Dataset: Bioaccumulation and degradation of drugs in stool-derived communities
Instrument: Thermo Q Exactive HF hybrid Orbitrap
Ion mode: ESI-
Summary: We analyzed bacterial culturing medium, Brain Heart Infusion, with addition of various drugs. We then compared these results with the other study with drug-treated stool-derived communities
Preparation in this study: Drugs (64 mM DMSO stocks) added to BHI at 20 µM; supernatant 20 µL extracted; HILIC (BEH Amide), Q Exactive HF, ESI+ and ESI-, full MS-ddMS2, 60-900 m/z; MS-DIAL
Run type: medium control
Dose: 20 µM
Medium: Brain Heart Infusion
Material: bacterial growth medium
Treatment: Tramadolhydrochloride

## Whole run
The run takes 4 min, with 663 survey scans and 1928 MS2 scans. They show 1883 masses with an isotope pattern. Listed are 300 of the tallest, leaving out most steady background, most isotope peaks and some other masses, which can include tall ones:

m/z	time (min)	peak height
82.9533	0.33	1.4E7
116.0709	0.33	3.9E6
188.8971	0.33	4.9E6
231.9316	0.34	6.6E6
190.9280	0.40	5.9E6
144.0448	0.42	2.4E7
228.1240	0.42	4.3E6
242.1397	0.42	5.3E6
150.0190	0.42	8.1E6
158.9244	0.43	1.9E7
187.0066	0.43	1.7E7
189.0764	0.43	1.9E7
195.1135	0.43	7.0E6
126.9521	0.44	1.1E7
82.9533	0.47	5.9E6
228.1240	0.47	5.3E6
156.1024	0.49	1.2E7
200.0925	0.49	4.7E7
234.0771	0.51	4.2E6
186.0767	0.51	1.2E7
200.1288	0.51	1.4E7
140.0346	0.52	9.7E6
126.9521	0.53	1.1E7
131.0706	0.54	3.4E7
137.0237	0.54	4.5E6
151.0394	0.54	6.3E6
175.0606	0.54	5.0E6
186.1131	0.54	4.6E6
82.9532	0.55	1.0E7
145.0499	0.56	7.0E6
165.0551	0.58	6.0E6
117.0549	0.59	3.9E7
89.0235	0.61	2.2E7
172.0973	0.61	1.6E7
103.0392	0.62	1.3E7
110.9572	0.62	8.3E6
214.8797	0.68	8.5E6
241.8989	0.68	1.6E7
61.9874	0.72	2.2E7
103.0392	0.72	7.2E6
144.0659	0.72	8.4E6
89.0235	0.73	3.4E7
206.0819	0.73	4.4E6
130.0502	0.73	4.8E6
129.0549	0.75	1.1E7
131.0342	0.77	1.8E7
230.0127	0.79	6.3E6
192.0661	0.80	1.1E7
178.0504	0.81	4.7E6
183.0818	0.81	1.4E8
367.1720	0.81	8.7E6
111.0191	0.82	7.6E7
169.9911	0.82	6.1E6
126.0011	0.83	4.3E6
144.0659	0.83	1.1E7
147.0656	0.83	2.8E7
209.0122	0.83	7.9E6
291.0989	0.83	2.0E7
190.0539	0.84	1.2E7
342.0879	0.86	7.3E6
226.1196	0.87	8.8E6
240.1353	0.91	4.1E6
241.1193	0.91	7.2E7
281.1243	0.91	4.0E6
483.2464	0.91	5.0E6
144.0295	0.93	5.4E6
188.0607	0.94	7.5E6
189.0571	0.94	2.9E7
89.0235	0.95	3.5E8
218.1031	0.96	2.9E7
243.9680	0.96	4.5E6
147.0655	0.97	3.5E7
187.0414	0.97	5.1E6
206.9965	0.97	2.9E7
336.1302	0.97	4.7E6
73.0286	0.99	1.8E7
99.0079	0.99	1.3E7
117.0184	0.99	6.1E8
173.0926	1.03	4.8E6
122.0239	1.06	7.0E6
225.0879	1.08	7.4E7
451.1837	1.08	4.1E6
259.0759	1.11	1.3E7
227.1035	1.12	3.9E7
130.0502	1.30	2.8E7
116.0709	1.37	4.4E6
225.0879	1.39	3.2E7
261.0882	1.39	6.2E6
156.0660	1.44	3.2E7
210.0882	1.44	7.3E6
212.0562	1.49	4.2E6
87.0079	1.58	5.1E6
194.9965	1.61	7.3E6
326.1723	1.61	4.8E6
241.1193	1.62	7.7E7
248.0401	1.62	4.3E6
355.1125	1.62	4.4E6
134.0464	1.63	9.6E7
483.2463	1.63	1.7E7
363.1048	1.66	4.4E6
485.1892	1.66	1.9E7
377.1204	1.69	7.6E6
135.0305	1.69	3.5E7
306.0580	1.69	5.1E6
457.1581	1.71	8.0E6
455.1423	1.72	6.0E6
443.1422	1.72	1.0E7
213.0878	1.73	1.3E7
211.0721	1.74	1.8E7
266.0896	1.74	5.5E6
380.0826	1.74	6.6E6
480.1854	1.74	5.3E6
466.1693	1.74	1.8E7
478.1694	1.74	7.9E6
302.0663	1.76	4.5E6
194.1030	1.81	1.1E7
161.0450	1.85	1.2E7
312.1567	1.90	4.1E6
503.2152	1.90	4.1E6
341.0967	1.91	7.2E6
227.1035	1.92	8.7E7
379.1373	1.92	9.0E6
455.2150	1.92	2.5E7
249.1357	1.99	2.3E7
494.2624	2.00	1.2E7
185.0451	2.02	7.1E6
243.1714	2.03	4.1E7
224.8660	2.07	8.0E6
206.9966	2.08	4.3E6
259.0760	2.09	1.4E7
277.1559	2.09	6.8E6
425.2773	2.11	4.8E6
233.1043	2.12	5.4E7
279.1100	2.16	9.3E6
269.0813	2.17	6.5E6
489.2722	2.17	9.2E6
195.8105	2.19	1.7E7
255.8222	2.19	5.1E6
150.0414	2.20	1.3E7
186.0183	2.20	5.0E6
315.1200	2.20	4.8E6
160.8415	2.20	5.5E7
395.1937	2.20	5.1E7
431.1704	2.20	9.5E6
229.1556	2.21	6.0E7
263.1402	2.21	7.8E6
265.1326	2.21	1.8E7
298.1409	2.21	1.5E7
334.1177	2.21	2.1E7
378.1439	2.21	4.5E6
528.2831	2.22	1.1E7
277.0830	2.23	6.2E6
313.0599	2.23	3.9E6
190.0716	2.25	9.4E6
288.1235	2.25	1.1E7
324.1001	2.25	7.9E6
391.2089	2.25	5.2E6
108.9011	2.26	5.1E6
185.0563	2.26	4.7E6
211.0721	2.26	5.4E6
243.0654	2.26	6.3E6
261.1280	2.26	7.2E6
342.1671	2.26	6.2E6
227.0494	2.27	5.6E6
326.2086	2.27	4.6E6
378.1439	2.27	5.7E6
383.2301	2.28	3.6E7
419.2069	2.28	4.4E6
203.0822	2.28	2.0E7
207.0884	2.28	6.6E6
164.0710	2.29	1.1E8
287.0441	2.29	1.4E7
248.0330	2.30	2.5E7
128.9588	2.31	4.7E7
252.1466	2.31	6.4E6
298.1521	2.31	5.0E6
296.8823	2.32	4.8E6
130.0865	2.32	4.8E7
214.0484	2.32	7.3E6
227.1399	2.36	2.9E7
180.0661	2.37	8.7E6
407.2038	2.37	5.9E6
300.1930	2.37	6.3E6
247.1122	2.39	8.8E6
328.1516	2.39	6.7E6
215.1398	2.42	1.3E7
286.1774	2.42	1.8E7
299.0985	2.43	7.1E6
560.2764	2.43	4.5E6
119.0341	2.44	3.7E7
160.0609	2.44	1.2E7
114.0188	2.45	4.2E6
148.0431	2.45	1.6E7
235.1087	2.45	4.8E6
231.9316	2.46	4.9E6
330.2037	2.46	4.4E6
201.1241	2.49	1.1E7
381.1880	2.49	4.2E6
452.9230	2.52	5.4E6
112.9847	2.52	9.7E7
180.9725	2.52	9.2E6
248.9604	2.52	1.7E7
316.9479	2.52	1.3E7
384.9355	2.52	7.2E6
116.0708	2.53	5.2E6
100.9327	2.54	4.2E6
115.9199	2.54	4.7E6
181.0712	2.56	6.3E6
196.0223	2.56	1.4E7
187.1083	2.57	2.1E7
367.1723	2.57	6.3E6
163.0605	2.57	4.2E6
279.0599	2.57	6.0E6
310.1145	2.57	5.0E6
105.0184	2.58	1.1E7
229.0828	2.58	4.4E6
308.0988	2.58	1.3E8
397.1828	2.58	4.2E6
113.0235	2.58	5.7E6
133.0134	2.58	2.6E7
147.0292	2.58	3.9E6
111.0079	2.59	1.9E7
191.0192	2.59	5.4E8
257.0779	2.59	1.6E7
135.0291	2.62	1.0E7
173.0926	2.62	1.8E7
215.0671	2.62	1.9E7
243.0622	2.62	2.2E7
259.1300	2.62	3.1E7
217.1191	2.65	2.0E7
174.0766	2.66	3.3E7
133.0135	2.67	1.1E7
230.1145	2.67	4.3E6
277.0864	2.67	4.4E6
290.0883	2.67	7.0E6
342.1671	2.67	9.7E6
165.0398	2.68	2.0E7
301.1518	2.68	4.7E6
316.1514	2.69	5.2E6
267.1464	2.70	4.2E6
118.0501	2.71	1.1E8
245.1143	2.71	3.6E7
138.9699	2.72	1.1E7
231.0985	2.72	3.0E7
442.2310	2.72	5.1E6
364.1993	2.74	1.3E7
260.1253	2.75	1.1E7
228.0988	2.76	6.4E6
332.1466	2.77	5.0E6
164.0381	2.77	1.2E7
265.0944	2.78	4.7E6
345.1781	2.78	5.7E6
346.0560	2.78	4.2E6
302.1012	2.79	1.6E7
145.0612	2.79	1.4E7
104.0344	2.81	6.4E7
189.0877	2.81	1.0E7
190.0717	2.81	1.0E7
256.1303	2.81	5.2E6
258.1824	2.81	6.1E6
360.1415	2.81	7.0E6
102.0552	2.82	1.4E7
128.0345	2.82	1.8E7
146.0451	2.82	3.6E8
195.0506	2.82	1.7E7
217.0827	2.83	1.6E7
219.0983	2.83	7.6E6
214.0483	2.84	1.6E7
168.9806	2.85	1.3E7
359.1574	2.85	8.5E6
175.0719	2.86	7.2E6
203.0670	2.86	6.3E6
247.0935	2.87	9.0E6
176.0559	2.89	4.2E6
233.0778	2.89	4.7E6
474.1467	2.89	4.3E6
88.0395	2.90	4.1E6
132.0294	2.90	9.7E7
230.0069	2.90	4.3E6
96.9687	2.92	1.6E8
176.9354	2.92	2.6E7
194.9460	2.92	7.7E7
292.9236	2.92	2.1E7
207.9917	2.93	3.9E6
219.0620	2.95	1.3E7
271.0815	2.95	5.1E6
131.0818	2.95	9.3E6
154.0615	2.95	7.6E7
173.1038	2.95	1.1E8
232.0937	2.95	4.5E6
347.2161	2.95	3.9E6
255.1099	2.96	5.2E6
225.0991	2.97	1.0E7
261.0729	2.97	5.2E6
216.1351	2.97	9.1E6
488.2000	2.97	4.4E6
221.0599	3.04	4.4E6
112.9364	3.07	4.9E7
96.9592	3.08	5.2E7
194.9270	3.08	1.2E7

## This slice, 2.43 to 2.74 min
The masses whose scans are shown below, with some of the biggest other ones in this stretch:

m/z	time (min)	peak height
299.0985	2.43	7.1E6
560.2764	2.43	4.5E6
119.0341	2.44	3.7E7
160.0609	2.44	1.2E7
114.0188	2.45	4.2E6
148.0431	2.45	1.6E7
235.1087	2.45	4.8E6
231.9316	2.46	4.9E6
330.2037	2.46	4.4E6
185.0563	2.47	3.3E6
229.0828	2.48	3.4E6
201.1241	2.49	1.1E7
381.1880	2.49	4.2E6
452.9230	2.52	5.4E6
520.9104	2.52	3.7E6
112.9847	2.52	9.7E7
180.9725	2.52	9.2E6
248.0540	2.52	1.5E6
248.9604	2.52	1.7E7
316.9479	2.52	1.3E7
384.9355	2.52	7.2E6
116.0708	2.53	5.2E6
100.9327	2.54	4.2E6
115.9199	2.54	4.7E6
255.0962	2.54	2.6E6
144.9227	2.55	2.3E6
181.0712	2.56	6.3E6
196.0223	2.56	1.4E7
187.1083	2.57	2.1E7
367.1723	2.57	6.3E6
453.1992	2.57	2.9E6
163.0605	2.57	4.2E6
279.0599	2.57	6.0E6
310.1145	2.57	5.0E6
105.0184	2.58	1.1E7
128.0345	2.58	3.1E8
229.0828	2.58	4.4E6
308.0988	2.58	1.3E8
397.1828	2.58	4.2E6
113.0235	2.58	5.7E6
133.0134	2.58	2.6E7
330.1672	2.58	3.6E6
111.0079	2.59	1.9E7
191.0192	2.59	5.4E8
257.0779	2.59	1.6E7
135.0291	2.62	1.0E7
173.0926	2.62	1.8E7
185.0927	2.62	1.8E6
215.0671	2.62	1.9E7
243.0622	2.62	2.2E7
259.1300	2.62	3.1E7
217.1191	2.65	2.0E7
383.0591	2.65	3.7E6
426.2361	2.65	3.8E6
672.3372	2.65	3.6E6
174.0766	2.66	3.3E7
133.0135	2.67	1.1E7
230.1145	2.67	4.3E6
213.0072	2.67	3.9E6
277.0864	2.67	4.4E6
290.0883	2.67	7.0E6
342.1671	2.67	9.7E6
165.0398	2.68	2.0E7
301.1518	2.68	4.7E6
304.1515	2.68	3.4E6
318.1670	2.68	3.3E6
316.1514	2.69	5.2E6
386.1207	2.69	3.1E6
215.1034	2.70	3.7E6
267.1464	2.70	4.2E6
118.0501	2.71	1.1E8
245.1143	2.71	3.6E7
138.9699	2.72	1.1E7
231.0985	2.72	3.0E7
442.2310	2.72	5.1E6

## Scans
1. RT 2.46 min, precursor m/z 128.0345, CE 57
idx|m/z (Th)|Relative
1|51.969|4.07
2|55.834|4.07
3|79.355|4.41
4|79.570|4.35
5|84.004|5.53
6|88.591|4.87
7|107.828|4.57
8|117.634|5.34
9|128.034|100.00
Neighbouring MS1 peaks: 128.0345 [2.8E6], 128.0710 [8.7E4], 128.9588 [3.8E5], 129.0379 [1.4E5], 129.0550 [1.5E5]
Ion formula C5H6NO3-; adduct and structure open. This scan alone may not settle the call.

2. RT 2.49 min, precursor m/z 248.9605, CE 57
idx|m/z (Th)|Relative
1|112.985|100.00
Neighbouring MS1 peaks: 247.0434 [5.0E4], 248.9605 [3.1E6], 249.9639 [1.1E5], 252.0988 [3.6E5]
Likely inorganic or metal-containing ion.

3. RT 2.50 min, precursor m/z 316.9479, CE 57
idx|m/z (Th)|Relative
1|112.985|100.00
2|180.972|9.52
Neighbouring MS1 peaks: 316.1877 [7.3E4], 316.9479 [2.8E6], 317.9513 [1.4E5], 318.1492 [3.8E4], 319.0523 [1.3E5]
Probably not a sample metabolite as such: salt cluster ion, C5HO6F6Na2-.

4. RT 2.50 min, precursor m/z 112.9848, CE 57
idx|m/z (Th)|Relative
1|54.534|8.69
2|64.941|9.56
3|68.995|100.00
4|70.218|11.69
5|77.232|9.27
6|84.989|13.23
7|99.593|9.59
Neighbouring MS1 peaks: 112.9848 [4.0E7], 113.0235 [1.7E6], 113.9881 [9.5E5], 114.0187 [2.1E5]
[M-H]- of C2HF3O2, probably Trifluoroacetic acid, O=C(O)C(F)(F)F. This scan alone may not settle the call.
Fragment ions: m/z 84.989 CF3O- loss of CO; m/z 68.995 CF3- loss of CO2
Possible structures for C2HF3O2 [M-H]- (probability): Trifluoroacetic acid, O=C(O)C(F)(F)F 0.76; something else 0.24

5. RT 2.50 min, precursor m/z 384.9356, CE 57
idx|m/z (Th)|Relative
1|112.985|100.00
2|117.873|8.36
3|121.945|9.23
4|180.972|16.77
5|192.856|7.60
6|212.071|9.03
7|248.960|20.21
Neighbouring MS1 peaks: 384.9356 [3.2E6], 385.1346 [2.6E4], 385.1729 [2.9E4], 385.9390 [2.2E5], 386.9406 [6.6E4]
Probably not a sample metabolite as such: salt cluster ion, C6O6F9Na2-.

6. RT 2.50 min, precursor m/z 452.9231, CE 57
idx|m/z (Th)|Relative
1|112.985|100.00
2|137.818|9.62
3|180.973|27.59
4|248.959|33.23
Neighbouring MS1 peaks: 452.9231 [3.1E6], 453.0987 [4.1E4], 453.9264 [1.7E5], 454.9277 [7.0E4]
Likely inorganic or metal-containing ion.

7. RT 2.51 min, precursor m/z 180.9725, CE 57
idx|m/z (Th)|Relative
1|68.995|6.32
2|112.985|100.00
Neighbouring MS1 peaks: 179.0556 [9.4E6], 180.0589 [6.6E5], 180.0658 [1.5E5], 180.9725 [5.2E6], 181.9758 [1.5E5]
Comes out with scan 4, and the two masses fit one molecule, C2HF3O2, as [M-H]- there and [M-H+HCOONa]- here. [M-H+HCOONa]- of C2HF3O2, probably Trifluoroacetic acid, O=C(O)C(F)(F)F. Likely class: Carboxylic acids and derivatives. This ion alone may not settle the call.
Fragment ions: m/z 112.985 C2F3O2- loss of CHNaO2; m/z 68.995 CF3-

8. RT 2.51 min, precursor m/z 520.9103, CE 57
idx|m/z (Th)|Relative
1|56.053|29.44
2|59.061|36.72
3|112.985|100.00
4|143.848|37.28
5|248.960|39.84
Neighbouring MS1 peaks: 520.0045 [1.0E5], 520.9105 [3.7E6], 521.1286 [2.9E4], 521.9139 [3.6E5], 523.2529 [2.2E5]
Likely inorganic or metal-containing ion.

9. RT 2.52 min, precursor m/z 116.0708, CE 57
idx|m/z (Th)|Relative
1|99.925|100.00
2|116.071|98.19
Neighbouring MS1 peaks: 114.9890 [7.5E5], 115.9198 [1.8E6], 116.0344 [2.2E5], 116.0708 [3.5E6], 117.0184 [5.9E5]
Best ion formula, uncertain: C5H10NO2-. This scan alone may not settle the call.

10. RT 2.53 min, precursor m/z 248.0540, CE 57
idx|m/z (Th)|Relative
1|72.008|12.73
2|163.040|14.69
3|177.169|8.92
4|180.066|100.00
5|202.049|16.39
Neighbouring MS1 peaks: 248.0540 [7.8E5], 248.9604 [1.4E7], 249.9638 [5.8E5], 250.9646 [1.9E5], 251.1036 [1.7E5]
Best ion formula, uncertain: C10H11NNaO5-. This ion alone may not settle the call.
Fragment ions: m/z 202.049 C9H9NNaO3- loss of CH2O2; m/z 180.066 C9H10NO3- loss of CHNaO2; m/z 163.040 C9H7O3- loss of CH4NNaO2; m/z 72.008 C2H2NO2-

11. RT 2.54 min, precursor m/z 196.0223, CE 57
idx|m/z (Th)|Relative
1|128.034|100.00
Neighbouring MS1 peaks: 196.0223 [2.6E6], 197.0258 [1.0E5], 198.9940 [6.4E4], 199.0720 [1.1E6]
Ion C6H7NNaO5-, likely [M-H+HCOONa]- of C5H7NO3; structure open. This ion alone may not settle the call.
Fragment ions: m/z 128.034 C5H6NO3- loss of CHNaO2

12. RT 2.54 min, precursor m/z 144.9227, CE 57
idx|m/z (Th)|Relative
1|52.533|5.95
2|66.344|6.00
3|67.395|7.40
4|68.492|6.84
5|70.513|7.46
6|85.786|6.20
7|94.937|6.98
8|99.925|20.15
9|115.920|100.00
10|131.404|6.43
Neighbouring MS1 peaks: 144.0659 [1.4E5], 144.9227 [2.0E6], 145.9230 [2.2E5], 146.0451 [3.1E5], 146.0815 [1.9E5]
Probably not a sample metabolite as such: iron adduct ion, FeC2HO4-. This scan alone may not settle the call.

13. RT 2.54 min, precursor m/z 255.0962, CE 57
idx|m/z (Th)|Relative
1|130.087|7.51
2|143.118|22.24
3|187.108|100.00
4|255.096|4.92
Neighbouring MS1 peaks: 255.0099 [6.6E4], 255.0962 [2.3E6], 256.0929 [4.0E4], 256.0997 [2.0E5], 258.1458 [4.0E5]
Ion C9H16N2NaO5-, likely [M-H+HCOONa]- of C8H16N2O3; structure open. Likely class: Carboxylic acids and derivatives. This ion alone may not settle the call.
Fragment ions: m/z 255.096 C9H16N2NaO5- (precursor); m/z 187.108 C8H15N2O3- loss of CHNaO2; m/z 143.118 C7H15N2O-; m/z 130.087 C6H12NO2-

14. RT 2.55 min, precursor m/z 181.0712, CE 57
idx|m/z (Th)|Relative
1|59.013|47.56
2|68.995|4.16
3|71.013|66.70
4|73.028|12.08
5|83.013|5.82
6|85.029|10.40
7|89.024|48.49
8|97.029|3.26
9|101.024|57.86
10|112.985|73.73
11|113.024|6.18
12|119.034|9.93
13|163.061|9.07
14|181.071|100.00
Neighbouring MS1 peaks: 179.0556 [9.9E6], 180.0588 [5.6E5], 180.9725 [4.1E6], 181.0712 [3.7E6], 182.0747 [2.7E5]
Likely Mannitol, OCC(O)C(O)C(O)C(O)CO or a close isomer (C6H14O6, [M-H]-). Likely class: Organooxygen compounds. The spectrum may be mixed.
Fragment ions: m/z 181.071 C6H13O6- (precursor); m/z 163.061 C6H11O5- loss of H2O; m/z 119.034 C4H7O4- loss of C2H6O2; m/z 113.024 C5H5O3-; m/z 101.024 C4H5O3-; m/z 97.029 C5H5O2-; m/z 89.024 C3H5O3- loss of C3H8O3; m/z 85.029 C4H5O2-; m/z 83.013 C4H3O2-; m/z 73.028 C3H5O2-; m/z 71.013 C3H3O2-; m/z 59.013 C2H3O2-

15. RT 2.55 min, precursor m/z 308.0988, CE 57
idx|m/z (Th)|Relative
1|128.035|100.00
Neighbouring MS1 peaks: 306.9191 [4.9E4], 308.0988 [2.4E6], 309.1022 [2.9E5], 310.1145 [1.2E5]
Best ion formula, uncertain: C11H18NO9-.
Fragment ions: m/z 128.035 C5H6NO3-
Possible structures for C11H19NO9 [M-H]- (probability): NC(CCC(=O)OC1OC(CO)C(O)C(O)C1O)C(=O)O 0.42; something else 0.58

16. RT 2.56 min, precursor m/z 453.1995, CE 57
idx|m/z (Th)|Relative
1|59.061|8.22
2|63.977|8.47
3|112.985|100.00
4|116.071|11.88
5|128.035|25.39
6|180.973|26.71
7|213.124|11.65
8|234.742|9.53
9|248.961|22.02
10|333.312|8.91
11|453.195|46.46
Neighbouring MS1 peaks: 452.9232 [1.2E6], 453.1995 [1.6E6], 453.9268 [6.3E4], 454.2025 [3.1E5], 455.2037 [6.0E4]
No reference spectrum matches. No confident formula.

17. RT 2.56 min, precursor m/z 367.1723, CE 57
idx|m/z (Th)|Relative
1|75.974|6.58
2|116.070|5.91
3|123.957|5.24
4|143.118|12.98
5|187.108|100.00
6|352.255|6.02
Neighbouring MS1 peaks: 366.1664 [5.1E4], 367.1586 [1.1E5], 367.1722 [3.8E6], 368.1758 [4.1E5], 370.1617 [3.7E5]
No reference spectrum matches. No confident formula. Neutral losses: C6H12O6 to 187.108.

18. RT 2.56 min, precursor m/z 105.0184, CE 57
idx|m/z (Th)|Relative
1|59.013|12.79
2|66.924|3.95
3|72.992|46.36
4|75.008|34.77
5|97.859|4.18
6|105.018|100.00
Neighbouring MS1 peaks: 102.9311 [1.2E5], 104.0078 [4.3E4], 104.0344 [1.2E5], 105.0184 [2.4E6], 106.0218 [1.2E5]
Best ion formula, uncertain: C3H5O4-.
Fragment ions: m/z 105.018 C3H5O4- (precursor); m/z 75.008 C2H3O3- loss of CH2O; m/z 72.992 C2HO3- loss of CH4O; m/z 59.013 C2H3O2- loss of CH2O2

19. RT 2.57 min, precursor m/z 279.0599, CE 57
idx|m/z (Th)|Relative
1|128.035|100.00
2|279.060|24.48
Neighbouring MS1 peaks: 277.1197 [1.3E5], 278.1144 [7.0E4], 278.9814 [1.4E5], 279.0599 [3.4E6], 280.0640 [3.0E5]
Comes out with scan 11, and together they fit one molecule, C5H7NO3, as [M-H+HCOONa]- there and [2M+Na-2H]- here. Without that clue: [M+Na-2H]- of C10H14N2O6; a weak lead is PyroGlu-Glu, O=C(O)CCC(NC(=O)C1CCC(=O)N1)C(=O)O or something close to it. Likely class: Carboxylic acids and derivatives. This ion alone may not settle the call.
Fragment ions: m/z 279.060 C10H12N2NaO6- (precursor); m/z 128.035 C5H6NO3-

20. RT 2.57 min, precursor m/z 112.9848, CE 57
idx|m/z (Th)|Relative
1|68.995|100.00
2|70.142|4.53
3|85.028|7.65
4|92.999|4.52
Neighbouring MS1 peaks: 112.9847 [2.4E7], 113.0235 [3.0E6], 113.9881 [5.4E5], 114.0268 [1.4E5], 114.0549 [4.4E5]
[M-H]- of C2HF3O2; best candidate, uncertain: Trifluoroacetic acid, O=C(O)C(F)(F)F.
Fragment ions: m/z 68.995 CF3- loss of CO2
Possible structures for C2HF3O2 [M-H]- (probability): Trifluoroacetic acid, O=C(O)C(F)(F)F 0.60; something else 0.40

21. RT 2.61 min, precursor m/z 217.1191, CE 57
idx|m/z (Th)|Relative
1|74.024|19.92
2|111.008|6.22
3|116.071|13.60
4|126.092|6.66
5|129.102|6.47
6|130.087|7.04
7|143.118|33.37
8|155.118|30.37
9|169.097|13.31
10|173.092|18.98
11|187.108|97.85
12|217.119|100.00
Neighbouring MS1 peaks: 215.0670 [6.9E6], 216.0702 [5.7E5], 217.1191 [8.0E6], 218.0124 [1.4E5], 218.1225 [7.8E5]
Ion C9H17N2O4-, likely [M-H]- of C9H18N2O4; structure open. Likely class: Carboxylic acids and derivatives.
Fragment ions: m/z 217.119 C9H17N2O4- (precursor); m/z 187.108 C8H15N2O3- loss of CH2O; m/z 173.092 C7H13N2O3- loss of C2H4O; m/z 169.097 C8H13N2O2- loss of CH4O2; m/z 155.118 C8H15N2O- loss of CH2O3; m/z 143.118 C7H15N2O- loss of C2H2O3; m/z 130.087 C6H12NO2- loss of C3H5NO2; m/z 129.102 C6H13N2O- loss of C3H4O3; m/z 126.092 C7H12NO- loss of C2H5NO3; m/z 116.071 C5H10NO2-; m/z 111.008 C5H3O3-; m/z 74.024 C2H4NO2-
Possible structures for C9H18N2O4 [M-H]- (probability): Leu-Ser, CC(C)CC(N)C(=O)NC(CO)C(=O)O 0.16; isoleucylserine, CCC(C)C(N)C(=O)NC(CO)C(=O)O 0.11; something else 0.73

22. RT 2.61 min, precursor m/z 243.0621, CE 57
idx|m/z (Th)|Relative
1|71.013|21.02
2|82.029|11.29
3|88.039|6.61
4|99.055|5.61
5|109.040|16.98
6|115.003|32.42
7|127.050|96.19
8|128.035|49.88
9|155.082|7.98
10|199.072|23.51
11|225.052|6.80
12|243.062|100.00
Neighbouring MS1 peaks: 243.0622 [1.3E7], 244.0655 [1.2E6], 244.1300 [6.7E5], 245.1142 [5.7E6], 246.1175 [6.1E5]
Ion formula C9H11N2O6-; adduct and structure open. Likely class: Peptidomimetics.
Fragment ions: m/z 243.062 C9H11N2O6- (precursor); m/z 225.052 C9H9N2O5- loss of H2O; m/z 199.072 C8H11N2O4- loss of CO2; m/z 155.082 C7H11N2O2- loss of C2O4; m/z 128.035 C5H6NO3-; m/z 127.050 C5H7N2O2-; m/z 115.003 C4H3O4-; m/z 109.040 C5H5N2O-; m/z 99.055 C4H7N2O-; m/z 88.039 C3H6NO2-; m/z 82.029 C4H4NO-; m/z 71.013 C3H3O2-

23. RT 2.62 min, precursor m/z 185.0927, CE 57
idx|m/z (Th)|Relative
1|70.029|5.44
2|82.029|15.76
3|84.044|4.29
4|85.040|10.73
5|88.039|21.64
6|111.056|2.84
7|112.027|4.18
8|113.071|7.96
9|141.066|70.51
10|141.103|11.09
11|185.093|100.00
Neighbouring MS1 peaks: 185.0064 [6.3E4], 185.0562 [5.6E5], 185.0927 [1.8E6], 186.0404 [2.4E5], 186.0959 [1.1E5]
Ion C8H13N2O3-, likely [M-H]- of C8H14N2O3; structure open. Likely class: Carboxylic acids and derivatives.
Fragment ions: m/z 185.093 C8H13N2O3- (precursor); m/z 141.103 C7H13N2O- loss of CO2; m/z 141.066 C6H9N2O2- loss of C2H4O; m/z 113.071 C5H9N2O- loss of C3H4O2; m/z 111.056 C5H7N2O- loss of C3H6O2; m/z 88.039 C3H6NO2- loss of C5H7NO; m/z 85.040 C3H5N2O-; m/z 84.044 C4H6NO-; m/z 82.029 C4H4NO-; m/z 70.029 C3H4NO-
Possible structures for C8H14N2O3 [M-H]- (probability): H-pro-ala-oh, CC(NC(=O)C1CCCN1)C(=O)O 0.40; something else 0.60

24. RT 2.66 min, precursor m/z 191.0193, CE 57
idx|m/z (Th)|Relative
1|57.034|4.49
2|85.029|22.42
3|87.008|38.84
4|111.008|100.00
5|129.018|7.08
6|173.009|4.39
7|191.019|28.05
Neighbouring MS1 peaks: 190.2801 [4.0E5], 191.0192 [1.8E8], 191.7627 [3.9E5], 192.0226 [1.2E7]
[M-H]-, C6H8O7, O=C(O)CC(O)(CC(=O)O)C(=O)O, Citric acid [level 2] Regioisomers cannot be ruled out by MS2. Compound class: Organic acids and derivatives > Carboxylic acids and derivatives.
Fragment ions: m/z 191.019 C6H7O7- (precursor); m/z 173.009 C6H5O6- loss of H2O; m/z 129.018 C5H5O4- loss of CH2O3; m/z 111.008 C5H3O3- loss of CH4O4; m/z 87.008 C3H3O3-; m/z 85.029 C4H5O2-; m/z 57.034 C3H5O-

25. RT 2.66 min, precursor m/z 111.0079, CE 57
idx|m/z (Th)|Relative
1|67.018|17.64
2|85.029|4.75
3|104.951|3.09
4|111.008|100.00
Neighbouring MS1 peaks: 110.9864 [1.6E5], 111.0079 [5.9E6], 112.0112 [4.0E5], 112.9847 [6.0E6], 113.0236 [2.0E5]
Comes out with scan 24, whose fragments include this mass, so it may be a piece formed before the scan. Without that clue: Ion C5H3O3-, likely [M-H]- of C5H4O3; structure open.
Fragment ions: m/z 111.008 C5H3O3- (precursor); m/z 67.018 C4H3O- loss of CO2
Possible structures for C5H4O3 [M-H]- (probability): Itaconic anhydride, C=C1CC(=O)OC1=O 0.13; 3-Furoic acid, O=C(O)c1ccoc1 0.10; 2-Furoic acid, O=C(O)c1ccco1 0.05; 4-hydroxy-5-methylidenefuran-2-one, C=C1OC(=O)C=C1O 0.04; something else 0.68

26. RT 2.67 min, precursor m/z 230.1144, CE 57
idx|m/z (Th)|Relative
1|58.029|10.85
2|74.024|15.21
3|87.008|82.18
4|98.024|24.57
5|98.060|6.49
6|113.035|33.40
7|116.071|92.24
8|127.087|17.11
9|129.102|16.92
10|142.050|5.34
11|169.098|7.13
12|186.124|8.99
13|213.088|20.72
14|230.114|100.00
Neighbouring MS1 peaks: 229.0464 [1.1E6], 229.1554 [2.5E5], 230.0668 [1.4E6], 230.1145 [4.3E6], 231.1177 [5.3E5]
Ion formula C9H16N3O4-; adduct and structure open. Likely class: Carboxylic acids and derivatives.
Fragment ions: m/z 230.114 C9H16N3O4- (precursor); m/z 213.088 C9H13N2O4- loss of NH3; m/z 186.124 C8H16N3O2- loss of CO2; m/z 169.098 C8H13N2O2- loss of CH3NO2; m/z 142.050 C6H8NO3- loss of C3H8N2O; m/z 129.102 C6H13N2O-; m/z 127.087 C6H11N2O-; m/z 116.071 C5H10NO2-; m/z 113.035 C4H5N2O2-; m/z 98.060 C5H8NO-; m/z 98.024 C4H4NO2-; m/z 87.008 C3H3O3-; m/z 74.024 C2H4NO2-; m/z 58.029 C2H4NO-

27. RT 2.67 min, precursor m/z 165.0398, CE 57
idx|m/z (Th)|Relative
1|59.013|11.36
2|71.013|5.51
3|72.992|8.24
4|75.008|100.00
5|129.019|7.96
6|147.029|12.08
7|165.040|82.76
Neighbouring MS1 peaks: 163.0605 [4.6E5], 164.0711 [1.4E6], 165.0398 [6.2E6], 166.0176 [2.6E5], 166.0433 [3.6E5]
Ion formula C5H9O6-; adduct and structure open. Likely class: Organooxygen compounds.
Fragment ions: m/z 165.040 C5H9O6- (precursor); m/z 147.029 C5H7O5- loss of H2O; m/z 129.019 C5H5O4- loss of 2 H2O; m/z 75.008 C2H3O3- loss of C3H6O3; m/z 72.992 C2HO3- loss of C3H8O3; m/z 71.013 C3H3O2- loss of C2H6O4; m/z 59.013 C2H3O2-

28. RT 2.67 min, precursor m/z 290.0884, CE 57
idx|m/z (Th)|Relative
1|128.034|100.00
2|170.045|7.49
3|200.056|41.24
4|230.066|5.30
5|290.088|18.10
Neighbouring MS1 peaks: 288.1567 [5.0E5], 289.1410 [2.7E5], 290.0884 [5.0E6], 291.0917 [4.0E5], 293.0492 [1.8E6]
Ion C11H16NO8-, likely [M-H]- of C11H17NO8; structure open. Likely class: Carboxylic acids and derivatives.
Fragment ions: m/z 290.088 C11H16NO8- (precursor); m/z 230.066 C9H12NO6- loss of C2H4O2; m/z 200.056 C8H10NO5- loss of C3H6O3; m/z 170.045 C7H8NO4-; m/z 128.034 C5H6NO3-

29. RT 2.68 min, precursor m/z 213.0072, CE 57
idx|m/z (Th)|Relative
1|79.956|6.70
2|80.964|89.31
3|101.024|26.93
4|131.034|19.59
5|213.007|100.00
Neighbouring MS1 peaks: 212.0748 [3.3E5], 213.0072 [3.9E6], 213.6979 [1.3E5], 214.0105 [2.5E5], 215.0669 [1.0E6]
Ion formula C5H9O7S-; adduct and structure open.
Fragment ions: m/z 213.007 C5H9O7S- (precursor); m/z 131.034 C5H7O4- loss of H2O3S; m/z 101.024 C4H5O3-; m/z 80.964 HO3S-

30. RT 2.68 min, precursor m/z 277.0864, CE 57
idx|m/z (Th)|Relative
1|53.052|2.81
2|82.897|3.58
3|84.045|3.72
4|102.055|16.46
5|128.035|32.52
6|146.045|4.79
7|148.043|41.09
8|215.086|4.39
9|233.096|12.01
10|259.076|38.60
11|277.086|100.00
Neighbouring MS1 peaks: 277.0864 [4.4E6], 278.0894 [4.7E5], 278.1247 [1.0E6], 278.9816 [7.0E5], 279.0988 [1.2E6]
Ion formula C10H17N2O5S-; adduct and structure open. Likely class: Carboxylic acids and derivatives.
Fragment ions: m/z 277.086 C10H17N2O5S- (precursor); m/z 259.076 C10H15N2O4S- loss of H2O; m/z 233.096 C9H17N2O3S- loss of CO2; m/z 215.086 C9H15N2O2S- loss of CH2O3; m/z 148.043 C5H10NO2S-; m/z 146.045 C5H8NO4-; m/z 128.035 C5H6NO3-; m/z 102.055 C4H8NO2-; m/z 84.045 C4H6NO-

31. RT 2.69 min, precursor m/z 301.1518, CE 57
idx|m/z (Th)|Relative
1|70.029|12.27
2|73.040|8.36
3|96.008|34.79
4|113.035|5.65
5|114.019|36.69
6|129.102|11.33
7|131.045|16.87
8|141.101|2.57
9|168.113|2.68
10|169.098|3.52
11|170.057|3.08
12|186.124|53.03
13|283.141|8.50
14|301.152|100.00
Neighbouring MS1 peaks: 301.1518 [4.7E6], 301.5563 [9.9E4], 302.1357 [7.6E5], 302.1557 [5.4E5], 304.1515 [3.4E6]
Ion formula C12H21N4O5-; adduct and structure open.
Fragment ions: m/z 301.152 C12H21N4O5- (precursor); m/z 283.141 C12H19N4O4- loss of H2O; m/z 186.124 C8H16N3O2-; m/z 169.098 C8H13N2O2-; m/z 168.113 C8H14N3O-; m/z 141.101 C7H13N2O-; m/z 131.045 C4H7N2O3-; m/z 129.102 C6H13N2O-; m/z 114.019 C4H4NO3-; m/z 113.035 C4H5N2O2-; m/z 96.008 C4H2NO2-; m/z 73.040 C2H5N2O-; m/z 70.029 C3H4NO-

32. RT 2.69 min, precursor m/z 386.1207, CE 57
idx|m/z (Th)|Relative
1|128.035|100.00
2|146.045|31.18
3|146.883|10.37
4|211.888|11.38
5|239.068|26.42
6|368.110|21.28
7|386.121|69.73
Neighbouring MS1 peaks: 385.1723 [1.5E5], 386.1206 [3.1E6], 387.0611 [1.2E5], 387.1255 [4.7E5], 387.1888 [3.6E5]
Ion formula C15H20N3O9-; adduct and structure open.
Fragment ions: m/z 386.121 C15H20N3O9- (precursor); m/z 368.110 C15H18N3O8- loss of H2O; m/z 239.068 C10H11N2O5-; m/z 146.045 C5H8NO4-; m/z 128.035 C5H6NO3-

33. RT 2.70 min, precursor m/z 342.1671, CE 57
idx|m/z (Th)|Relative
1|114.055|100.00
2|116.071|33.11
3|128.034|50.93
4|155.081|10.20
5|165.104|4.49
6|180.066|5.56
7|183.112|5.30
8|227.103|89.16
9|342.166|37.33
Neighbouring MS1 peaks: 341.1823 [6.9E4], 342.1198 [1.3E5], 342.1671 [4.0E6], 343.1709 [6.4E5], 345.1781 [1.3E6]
Ion formula C15H24N3O6-; adduct and structure open. Likely class: Carboxylic acids and derivatives.
Fragment ions: m/z 342.166 C15H24N3O6- (precursor); m/z 227.103 C10H15N2O4-; m/z 183.112 C9H15N2O2-; m/z 180.066 C9H10NO3-; m/z 165.104 C9H13N2O-; m/z 155.081 C7H11N2O2-; m/z 128.034 C5H6NO3-; m/z 116.071 C5H10NO2-; m/z 114.055 C5H8NO2-

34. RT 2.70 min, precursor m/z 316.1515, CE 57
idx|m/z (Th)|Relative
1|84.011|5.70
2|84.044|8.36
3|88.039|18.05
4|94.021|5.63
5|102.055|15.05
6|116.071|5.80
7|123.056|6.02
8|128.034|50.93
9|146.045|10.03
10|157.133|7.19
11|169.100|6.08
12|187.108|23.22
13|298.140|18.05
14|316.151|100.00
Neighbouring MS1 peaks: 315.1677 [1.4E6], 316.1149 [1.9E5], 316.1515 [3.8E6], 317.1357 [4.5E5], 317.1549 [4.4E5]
Ion formula C13H22N3O6-; adduct and structure open. Likely class: Polypeptides.
Fragment ions: m/z 316.151 C13H22N3O6- (precursor); m/z 298.140 C13H20N3O5- loss of H2O; m/z 187.108 C8H15N2O3-; m/z 157.133 C8H17N2O-; m/z 146.045 C5H8NO4-; m/z 128.034 C5H6NO3-; m/z 123.056 C6H7N2O-; m/z 116.071 C5H10NO2-; m/z 102.055 C4H8NO2-; m/z 88.039 C3H6NO2-; m/z 84.044 C4H6NO-

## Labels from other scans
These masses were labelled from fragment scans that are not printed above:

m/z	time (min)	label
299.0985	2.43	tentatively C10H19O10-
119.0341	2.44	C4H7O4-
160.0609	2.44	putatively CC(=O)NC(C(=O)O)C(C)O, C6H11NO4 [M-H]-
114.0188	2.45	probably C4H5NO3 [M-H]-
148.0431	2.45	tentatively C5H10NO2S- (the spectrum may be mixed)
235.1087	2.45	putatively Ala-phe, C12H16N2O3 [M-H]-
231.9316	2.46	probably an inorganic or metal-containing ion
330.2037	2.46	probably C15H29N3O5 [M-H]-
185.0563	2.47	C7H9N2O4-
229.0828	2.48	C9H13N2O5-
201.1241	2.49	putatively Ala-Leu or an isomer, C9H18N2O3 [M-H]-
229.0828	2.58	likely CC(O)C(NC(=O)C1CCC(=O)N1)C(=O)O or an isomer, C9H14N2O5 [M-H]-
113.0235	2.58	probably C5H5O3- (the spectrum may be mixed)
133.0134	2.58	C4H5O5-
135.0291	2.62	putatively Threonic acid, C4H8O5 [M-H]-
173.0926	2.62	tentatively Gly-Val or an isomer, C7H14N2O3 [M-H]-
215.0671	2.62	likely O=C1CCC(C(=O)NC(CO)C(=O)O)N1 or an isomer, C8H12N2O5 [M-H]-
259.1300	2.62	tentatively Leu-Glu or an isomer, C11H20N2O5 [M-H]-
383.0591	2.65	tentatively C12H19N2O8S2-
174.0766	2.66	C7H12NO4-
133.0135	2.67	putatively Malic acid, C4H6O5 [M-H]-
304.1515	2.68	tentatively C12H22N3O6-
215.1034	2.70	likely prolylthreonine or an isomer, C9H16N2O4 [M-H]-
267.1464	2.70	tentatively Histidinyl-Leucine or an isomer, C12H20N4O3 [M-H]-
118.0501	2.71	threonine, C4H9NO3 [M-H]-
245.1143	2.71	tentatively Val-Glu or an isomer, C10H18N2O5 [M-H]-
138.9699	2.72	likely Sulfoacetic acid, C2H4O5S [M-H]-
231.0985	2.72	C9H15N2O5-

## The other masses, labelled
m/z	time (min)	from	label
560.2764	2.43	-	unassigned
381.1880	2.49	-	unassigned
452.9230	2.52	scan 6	probably an inorganic or metal-containing ion
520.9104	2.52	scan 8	probably an inorganic or metal-containing ion
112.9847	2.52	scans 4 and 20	likely Trifluoroacetic acid, C2HF3O2 [M-H]-, usually a lab contaminant
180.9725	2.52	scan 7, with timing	probably [M-H+HCOONa]- of the molecule that gives 112.9847 (likely Trifluoroacetic acid), usually a lab contaminant
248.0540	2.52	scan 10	tentatively C10H11NNaO5-
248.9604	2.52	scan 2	probably an inorganic or metal-containing ion
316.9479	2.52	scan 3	probably a salt cluster ion
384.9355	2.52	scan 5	probably a salt cluster ion
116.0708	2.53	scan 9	tentatively C5H10NO2-
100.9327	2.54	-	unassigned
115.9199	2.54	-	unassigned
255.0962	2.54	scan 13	probably C8H16N2O3 [M-H+HCOONa]-
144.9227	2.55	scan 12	probably an iron adduct ion
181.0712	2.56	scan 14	likely Mannitol or an isomer, C6H14O6 [M-H]- (the spectrum may be mixed)
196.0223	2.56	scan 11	probably C5H7NO3 [M-H+HCOONa]-
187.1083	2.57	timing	probably [M-H]- of the molecule that gives 255.0962 (C8H16N2O3)
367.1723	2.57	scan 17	unassigned
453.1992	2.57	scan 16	unassigned
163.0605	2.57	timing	probably [M-H-H2O]- of the molecule that gives 181.0712 (likely Mannitol or an isomer)
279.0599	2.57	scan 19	tentatively PyroGlu-Glu or an isomer, C10H14N2O6 [M+Na-2H]-
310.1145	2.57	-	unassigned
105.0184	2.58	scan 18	tentatively C3H5O4-
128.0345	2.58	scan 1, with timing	probably [M-H]- of the molecule that gives 196.0223 (C5H7NO3)
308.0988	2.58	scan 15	tentatively C11H18NO9-
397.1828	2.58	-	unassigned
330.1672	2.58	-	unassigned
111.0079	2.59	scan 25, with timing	C5H3O3-, probably an in-source fragment of the molecule that gives 191.0192 (putatively Citric acid)
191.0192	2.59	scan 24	putatively Citric acid, C6H8O7 [M-H]-
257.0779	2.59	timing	probably [M-H]- of the molecule that gives 279.0599 (tentatively PyroGlu-Glu or an isomer)
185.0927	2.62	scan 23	probably C8H14N2O3 [M-H]-
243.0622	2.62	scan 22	C9H11N2O6-
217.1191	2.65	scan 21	probably C9H18N2O4 [M-H]-
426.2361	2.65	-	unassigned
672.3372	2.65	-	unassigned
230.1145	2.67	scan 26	C9H16N3O4-
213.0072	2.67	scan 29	C5H9O7S-
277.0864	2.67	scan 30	C10H17N2O5S-
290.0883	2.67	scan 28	probably C11H17NO8 [M-H]-
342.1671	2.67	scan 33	C15H24N3O6-
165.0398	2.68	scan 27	C5H9O6-
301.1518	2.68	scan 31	C12H21N4O5-
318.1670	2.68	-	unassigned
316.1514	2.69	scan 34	C13H22N3O6-
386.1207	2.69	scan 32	C15H20N3O9-
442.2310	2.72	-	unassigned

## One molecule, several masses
- At 2.52 min, 2 masses probably come from one molecule, likely Trifluoroacetic acid (C2HF3O2), usually a lab contaminant: 112.9847 [M-H]- and 180.9725 [M-H+HCOONa]-.
- At 2.54 min, 2 masses probably come from one molecule, C8H16N2O3: 255.0962 [M-H+HCOONa]- and 187.1083 [M-H]-.
- At 2.56 min, 2 masses probably come from one molecule, likely Mannitol or an isomer (C6H14O6): 181.0712 [M-H]- and 163.0605 [M-H-H2O]-.
- At 2.56 min, 2 masses probably come from one molecule, C5H7NO3: 196.0223 [M-H+HCOONa]- and 128.0345 [M-H]-.
- At 2.57 min, 2 masses probably come from one molecule, tentatively PyroGlu-Glu or an isomer (C10H14N2O6): 279.0599 [M+Na-2H]- and 257.0779 [M-H]-.
- At 2.59 min, 2 masses probably come from one molecule, putatively Citric acid (C6H8O7): 191.0192 [M-H]- and 111.0079 fragment.